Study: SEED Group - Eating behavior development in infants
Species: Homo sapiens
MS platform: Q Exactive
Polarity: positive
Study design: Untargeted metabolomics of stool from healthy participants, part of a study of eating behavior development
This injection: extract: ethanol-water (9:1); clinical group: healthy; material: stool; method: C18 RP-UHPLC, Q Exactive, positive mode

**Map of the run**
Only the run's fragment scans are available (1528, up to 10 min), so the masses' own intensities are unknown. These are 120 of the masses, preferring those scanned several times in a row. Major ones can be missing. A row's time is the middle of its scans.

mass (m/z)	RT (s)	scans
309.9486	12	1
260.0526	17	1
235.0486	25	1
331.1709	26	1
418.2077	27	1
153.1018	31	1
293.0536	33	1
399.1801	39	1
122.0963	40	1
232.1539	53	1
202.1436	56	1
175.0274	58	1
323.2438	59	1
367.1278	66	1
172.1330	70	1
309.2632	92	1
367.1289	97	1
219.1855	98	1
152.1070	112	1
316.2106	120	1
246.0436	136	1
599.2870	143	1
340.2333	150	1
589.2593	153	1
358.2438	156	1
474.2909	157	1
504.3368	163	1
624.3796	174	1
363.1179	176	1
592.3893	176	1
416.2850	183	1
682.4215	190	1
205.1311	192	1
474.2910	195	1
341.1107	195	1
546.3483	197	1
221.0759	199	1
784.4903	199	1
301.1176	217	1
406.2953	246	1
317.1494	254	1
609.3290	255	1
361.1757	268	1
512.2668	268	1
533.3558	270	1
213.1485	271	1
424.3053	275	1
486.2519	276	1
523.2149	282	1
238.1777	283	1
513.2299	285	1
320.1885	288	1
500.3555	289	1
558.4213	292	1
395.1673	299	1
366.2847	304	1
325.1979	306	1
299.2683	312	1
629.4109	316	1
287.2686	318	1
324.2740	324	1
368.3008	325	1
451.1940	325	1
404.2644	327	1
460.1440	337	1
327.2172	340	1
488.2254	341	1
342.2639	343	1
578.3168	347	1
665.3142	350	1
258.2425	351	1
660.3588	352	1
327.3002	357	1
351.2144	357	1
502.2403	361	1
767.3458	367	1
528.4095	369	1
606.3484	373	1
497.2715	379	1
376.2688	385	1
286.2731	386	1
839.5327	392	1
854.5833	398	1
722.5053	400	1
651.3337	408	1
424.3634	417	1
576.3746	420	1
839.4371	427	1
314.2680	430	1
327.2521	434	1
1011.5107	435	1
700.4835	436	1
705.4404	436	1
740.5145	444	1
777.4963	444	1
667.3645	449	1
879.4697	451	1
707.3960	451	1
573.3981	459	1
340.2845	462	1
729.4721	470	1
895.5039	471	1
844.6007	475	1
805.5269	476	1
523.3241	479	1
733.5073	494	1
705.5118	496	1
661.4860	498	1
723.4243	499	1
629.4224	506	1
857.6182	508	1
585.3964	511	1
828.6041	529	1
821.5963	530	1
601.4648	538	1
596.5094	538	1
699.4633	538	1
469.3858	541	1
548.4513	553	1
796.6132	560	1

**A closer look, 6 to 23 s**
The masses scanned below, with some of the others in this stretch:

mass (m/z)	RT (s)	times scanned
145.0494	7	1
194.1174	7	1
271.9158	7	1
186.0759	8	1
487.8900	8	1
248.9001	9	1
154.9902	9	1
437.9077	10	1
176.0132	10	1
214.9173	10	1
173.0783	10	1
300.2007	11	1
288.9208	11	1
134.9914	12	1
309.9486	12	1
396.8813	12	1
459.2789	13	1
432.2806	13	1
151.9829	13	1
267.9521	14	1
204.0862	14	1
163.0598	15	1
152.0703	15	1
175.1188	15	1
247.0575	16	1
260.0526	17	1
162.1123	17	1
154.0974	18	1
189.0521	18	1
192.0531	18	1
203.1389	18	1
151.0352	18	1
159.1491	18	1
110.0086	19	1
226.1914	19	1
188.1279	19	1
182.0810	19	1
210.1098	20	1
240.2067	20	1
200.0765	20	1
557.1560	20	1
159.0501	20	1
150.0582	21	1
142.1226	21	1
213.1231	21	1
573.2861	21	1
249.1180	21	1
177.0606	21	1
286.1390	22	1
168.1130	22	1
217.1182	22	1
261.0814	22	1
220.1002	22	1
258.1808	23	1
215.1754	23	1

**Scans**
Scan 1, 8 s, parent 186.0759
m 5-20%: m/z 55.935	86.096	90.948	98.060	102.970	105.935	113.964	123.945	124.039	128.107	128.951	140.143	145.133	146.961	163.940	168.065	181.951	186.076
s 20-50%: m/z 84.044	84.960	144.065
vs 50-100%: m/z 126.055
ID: The ion is C8H12NO4+. Confidence 1.00.
Peaks: 186.076 C8H12NO4+ (precursor); 168.065 C8H10NO3+; 144.065 C6H10NO3+; 126.055 C6H8NO2+; 124.039 C6H6NO2+; 98.060 C5H8NO+; 86.096 C5H12N+; 84.044 C4H6NO+
Candidates for C8H13NO5 [M+H-H2O]+, with the chance of each: CC(=O)NC1C2OCC(O2)C(O)C1O 0.17; not listed 0.83

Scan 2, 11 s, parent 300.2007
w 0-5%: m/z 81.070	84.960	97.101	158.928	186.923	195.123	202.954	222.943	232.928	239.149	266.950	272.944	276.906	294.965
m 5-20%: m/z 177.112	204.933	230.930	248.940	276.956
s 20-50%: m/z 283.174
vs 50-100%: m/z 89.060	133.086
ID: Hexaethylene glycol, OCCOCCOCCOCCOCCOCCO; C12H26O7, [M+NH4]+. No standard was run. Confidence 0.90.
Peaks: 283.174 C12H27O7+; 89.060 C4H9O2+ from *CCOCCO
Candidates for C12H26O7 [M+NH4]+, with the chance of each: Hexaethylene glycol, OCCOCCOCCOCCOCCOCCO 0.90; not listed 0.10

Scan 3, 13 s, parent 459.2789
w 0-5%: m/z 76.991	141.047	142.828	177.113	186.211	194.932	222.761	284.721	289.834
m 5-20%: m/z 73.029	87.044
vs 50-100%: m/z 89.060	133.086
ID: decaethylene glycol, OCCOCCOCCOCCOCCOCCOCCOCCOCCOCCO; C20H42O11, [M+H]+. No standard was run. Confidence 0.90.
Peaks: 89.060 C4H9O2+ from *CCOCCO; 87.044 C4H7O2+; 73.029 C3H5O2+
Candidates for C20H42O11 [M+H]+, with the chance of each: decaethylene glycol, OCCOCCOCCOCCOCCOCCOCCOCCOCCOCCO 0.90; not listed 0.10

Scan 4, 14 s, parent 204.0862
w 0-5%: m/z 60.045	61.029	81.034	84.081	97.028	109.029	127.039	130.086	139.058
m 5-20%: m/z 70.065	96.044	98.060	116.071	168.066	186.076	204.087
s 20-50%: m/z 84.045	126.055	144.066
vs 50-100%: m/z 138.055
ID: The ion is C8H14NO5+. Confidence 1.00.
Peaks: 204.087 C8H14NO5+ (precursor); 186.076 C8H12NO4+; 168.066 C8H10NO3+; 144.066 C6H10NO3+; 138.055 C7H8NO2+; 126.055 C6H8NO2+; 116.071 C5H10NO2+; 98.060 C5H8NO+; 97.028 C5H5O2+; 96.044 C5H6NO+; 84.081 C5H10N+; 84.045 C4H6NO+; 70.065 C4H8N+

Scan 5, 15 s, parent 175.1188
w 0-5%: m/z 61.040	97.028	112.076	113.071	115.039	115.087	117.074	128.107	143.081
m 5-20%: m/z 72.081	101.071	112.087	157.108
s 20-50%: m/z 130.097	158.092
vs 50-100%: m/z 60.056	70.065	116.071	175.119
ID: Neutral formula C6H14N4O2 ([M+H]+); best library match Arginine, SMILES NC(CCCNC(=N)N)C(=O)O. Regioisomers cannot be ruled out by MS2. Belongs to Carboxylic acids and derivatives.
Peaks: 175.119 C6H15N4O2+ (precursor); 158.092 C6H12N3O2+; 157.108 C6H13N4O+; 130.097 C5H12N3O+; 116.071 C5H10NO2+ from *CCCC(N)C(=O)O; 115.087 C5H11N2O+; 113.071 C5H9N2O+; 112.087 C5H10N3+; 72.081 C4H10N+; 70.065 C4H8N+

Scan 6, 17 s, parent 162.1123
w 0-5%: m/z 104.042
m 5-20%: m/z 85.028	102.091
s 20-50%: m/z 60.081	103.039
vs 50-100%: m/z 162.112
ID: The ion is C7H16NO3+. Confidence 1.00.
Peaks: 162.112 C7H16NO3+ (precursor); 103.039 C4H7O3+; 102.091 C5H12NO+; 85.028 C4H5O2+; 60.081 C3H10N+

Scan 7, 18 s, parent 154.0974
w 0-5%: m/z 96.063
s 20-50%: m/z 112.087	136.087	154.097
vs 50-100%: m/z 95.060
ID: The ion is C7H12N3O+. Confidence 1.00.
Peaks: 154.097 C7H12N3O+ (precursor); 136.087 C7H10N3+; 112.087 C5H10N3+; 95.060 C5H7N2+

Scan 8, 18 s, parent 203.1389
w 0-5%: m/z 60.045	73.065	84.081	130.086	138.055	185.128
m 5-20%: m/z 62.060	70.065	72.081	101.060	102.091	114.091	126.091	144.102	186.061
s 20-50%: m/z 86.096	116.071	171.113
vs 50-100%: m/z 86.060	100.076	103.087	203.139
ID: The ion is C9H19N2O3+. Confidence 0.98.
Peaks: 203.139 C9H19N2O3+ (precursor); 185.128 C9H17N2O2+; 171.113 C8H15N2O2+; 144.102 C7H14NO2+; 130.086 C6H12NO2+; 126.091 C7H12NO+; 116.071 C5H10NO2+; 114.091 C6H12NO+; 103.087 C4H11N2O+; 102.091 C5H12NO+; 101.060 C5H9O2+; 100.076 C5H10NO+; 86.096 C5H12N+; 86.060 C4H8NO+; 72.081 C4H10N+; 70.065 C4H8N+; 62.060 C2H8NO+; 60.045 C2H6NO+

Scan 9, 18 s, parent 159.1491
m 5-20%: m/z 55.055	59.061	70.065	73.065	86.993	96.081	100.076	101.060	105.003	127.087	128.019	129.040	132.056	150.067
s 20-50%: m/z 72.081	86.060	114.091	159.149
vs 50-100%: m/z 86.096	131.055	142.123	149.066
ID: The ion is C8H19N2O+. Confidence 1.00.
Peaks: 159.149 C8H19N2O+ (precursor); 142.123 C8H16NO+; 114.091 C6H12NO+; 100.076 C5H10NO+; 96.081 C6H10N+; 86.096 C5H12N+; 86.060 C4H8NO+; 73.065 C4H9O+; 72.081 C4H10N+; 70.065 C4H8N+; 59.061 C2H7N2+; 55.055 C4H7+

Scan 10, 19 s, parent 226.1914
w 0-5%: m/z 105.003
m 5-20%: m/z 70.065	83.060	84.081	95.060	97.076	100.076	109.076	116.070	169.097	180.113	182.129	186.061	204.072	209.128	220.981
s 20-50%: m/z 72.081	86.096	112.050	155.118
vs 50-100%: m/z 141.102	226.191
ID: Ion formula probably C12H24N3O+. Confidence 0.66.
Peaks: 226.191 C12H24N3O+ (precursor); 182.129 C9H16N3O+; 155.118 C8H15N2O+; 141.102 C7H13N2O+; 112.050 C4H6N3O+; 109.076 C6H9N2+; 100.076 C5H10NO+; 97.076 C5H9N2+; 95.060 C5H7N2+; 86.096 C5H12N+; 84.081 C5H10N+; 83.060 C4H7N2+; 72.081 C4H10N+; 70.065 C4H8N+

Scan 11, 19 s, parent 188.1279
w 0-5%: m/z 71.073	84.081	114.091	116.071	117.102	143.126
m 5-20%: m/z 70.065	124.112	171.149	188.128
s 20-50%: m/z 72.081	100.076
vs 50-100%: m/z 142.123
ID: Likely formula C9H17NO3 ([M+H]+, ion C9H18NO3+). Confidence 0.95. Class: Carboxylic acids and derivatives.
Peaks: 188.128 C9H18NO3+ (precursor); 142.123 C8H16NO+; 124.112 C8H14N+; 114.091 C6H12NO+; 100.076 C5H10NO+; 72.081 C4H10N+; 70.065 C4H8N+
Candidates for C9H17NO3 [M+H]+, with the chance of each: CC(=O)C(C)NC(C(=O)O)C(C)C (in silico) 0.15; CCC(=O)CNC(C(=O)O)C(C)C (in silico) 0.05; not listed 0.80

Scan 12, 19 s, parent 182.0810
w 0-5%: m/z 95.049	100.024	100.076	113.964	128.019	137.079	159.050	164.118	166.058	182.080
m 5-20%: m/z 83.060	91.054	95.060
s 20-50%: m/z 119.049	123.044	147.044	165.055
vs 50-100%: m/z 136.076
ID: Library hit: Tyrosine; C9H11NO3; [M+H]+; c1cc(CC(N)C(=O)O)ccc1O.
Peaks: 182.080 C9H12NO3+ (precursor); 165.055 C9H9O3+; 147.044 C9H7O2+; 136.076 C8H10NO+; 123.044 C7H7O2+; 119.049 C8H7O+; 95.049 C6H7O+; 91.054 C7H7+

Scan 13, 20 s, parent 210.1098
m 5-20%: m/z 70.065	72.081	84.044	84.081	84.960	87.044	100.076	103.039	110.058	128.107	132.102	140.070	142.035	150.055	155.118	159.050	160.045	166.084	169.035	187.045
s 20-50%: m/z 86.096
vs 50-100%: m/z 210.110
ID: Elutes with scan 11, and together they fit one molecule, C9H17NO3, as [M+H]+ there and [M+Na]+ here. So this ion is probably C9H17NNaO3+.

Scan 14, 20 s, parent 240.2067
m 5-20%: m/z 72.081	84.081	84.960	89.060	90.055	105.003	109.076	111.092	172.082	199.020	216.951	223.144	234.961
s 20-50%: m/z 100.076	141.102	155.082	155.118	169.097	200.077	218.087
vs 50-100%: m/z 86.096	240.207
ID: Ion formula probably C13H26N3O+. Another ion of the same compound would help confirm this. Confidence 0.85.
Peaks: 240.207 C13H26N3O+ (precursor); 155.118 C8H15N2O+; 141.102 C7H13N2O+; 111.092 C6H11N2+; 109.076 C6H9N2+; 100.076 C5H10NO+; 86.096 C5H12N+; 84.081 C5H10N+; 72.081 C4H10N+

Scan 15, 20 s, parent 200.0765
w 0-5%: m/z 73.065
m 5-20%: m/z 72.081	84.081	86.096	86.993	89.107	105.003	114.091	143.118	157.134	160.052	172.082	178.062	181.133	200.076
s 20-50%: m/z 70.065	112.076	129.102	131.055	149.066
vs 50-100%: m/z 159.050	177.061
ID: Fragments with one fitting formula: 129.102 C6H13N2O+. No confident formula. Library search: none.

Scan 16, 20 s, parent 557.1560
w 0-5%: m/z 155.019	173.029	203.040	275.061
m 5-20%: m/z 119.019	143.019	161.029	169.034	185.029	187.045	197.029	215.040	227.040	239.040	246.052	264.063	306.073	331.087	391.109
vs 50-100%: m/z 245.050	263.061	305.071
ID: Ranked ion formulas (unconfirmed): C18H29N4O16+, score 0.16. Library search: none.

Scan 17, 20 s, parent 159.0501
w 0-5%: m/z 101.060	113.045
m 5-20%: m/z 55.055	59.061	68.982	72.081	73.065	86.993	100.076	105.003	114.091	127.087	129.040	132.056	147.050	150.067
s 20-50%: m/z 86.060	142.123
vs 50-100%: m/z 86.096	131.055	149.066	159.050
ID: Neutral losses: CO to 131.055, CH2O to 129.040. Fragments with one fitting formula: 59.061 C2H7N2+. No confident formula. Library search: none.

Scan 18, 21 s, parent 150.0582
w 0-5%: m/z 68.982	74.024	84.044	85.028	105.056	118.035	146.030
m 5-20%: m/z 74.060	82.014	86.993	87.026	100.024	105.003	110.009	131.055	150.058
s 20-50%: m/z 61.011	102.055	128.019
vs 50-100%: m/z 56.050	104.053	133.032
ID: C5H11NO2S, seen as [M+H]+. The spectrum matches Methionine, CSCCC(N)C(=O)O (MSI level 2).
Peaks: 150.058 C5H12NO2S+ (precursor); 133.032 C5H9O2S+; 104.053 C4H10NS+; 102.055 C4H8NO2+; 87.026 C4H7S+; 85.028 C4H5O2+; 84.044 C4H6NO+; 74.060 C3H8NO+; 74.024 C2H4NO2+; 61.011 C2H5S+; 56.050 C3H6N+

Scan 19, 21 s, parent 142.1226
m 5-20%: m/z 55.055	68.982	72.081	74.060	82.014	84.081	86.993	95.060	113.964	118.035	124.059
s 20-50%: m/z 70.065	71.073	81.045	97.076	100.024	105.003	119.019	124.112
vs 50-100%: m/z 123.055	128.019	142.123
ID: Ion formula probably C8H16NO+. May be an in-source fragment. Much of the strong signal is not assigned to this ion.

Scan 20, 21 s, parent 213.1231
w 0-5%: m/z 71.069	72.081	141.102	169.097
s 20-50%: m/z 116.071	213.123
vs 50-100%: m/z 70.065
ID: Likely Pro-Pro, O=C(O)C1CCCN1C(=O)C1CCCN1 or a close isomer (C10H16N2O3, [M+H]+). Confidence 0.73. Class: Carboxylic acids and derivatives.
Peaks: 213.123 C10H17N2O3+ (precursor); 116.071 C5H10NO2+; 70.065 C4H8N+

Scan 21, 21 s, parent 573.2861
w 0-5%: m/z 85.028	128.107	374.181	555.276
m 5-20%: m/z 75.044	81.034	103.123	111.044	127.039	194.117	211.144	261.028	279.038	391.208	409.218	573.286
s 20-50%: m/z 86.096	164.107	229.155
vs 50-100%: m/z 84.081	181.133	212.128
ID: Ion formula probably C23H45N2O14+. Confidence 0.54.
Peaks: 573.286 C23H45N2O14+ (precursor); 409.218 C17H33N2O9+; 391.208 C17H31N2O8+; 229.155 C11H21N2O3+; 212.128 C11H18NO3+; 211.144 C11H19N2O2+; 194.117 C11H16NO2+; 181.133 C10H17N2O+; 164.107 C10H14NO+; 128.107 C7H14NO+; 127.039 C6H7O3+; 111.044 C6H7O2+; 103.123 C5H15N2+; 86.096 C5H12N+; 85.028 C4H5O2+; 84.081 C5H10N+; 81.034 C5H5O+; 75.044 C3H7O2+

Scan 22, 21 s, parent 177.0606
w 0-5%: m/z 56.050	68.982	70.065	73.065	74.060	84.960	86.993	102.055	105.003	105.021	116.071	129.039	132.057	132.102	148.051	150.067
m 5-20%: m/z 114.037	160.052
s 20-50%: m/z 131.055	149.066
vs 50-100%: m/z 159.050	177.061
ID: Neutral losses: H2O to 159.050, CO to 149.066, CH2O2 to 131.055. No confident formula. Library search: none.

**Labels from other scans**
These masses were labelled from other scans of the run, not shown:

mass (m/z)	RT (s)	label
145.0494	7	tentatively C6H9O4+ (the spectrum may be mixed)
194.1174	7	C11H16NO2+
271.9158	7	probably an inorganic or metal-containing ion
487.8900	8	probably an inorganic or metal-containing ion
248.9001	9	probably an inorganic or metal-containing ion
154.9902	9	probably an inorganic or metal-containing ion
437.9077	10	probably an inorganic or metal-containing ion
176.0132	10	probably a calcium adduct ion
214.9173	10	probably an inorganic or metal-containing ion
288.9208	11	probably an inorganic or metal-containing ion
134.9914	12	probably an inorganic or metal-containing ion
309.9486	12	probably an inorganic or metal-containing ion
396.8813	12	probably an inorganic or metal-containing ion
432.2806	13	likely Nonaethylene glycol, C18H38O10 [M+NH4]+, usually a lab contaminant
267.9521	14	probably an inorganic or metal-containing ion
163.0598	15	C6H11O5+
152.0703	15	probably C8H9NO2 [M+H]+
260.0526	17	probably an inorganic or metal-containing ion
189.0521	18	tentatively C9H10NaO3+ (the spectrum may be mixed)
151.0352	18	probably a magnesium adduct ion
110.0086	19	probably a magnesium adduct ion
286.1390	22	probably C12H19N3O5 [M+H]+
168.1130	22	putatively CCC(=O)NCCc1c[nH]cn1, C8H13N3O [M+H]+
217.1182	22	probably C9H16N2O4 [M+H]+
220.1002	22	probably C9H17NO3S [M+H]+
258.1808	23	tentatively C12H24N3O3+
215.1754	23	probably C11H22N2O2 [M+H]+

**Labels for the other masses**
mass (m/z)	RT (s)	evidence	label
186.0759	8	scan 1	C8H12NO4+
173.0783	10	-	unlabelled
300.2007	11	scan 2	Hexaethylene glycol, C12H26O7 [M+NH4]+, usually a lab contaminant
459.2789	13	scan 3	decaethylene glycol, C20H42O11 [M+H]+, usually a lab contaminant
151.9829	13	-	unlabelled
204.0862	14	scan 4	C8H14NO5+
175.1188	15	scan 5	putatively Arginine, C6H14N4O2 [M+H]+
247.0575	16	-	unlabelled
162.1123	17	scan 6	C7H16NO3+
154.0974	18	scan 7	C7H12N3O+
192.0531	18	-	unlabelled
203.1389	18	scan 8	C9H19N2O3+
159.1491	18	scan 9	C8H19N2O+
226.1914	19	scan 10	tentatively C12H24N3O+
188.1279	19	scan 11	probably C9H17NO3 [M+H]+
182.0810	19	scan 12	putatively Tyrosine, C9H11NO3 [M+H]+
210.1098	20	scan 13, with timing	probably [M+Na]+ of the molecule that gives 188.1279 (C9H17NO3)
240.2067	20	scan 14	tentatively C13H26N3O+
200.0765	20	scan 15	unlabelled
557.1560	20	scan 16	unlabelled
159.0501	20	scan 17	unlabelled
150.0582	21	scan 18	putatively Methionine, C5H11NO2S [M+H]+
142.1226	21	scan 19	tentatively C8H16NO+ (the spectrum may be mixed)
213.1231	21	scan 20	likely Pro-Pro or an isomer, C10H16N2O3 [M+H]+
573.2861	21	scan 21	tentatively C23H45N2O14+
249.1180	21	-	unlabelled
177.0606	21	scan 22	unlabelled
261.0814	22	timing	probably [M+2Na-H]+ of the molecule that gives 217.1182 (C9H16N2O4)

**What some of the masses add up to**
- At 19 s, 2 masses probably come from one molecule, C9H17NO3: 188.1279 [M+H]+ and 210.1098 [M+Na]+.
- At 22 s, 2 masses probably come from one molecule, C9H16N2O4: 217.1182 [M+H]+ and 261.0814 [M+2Na-H]+.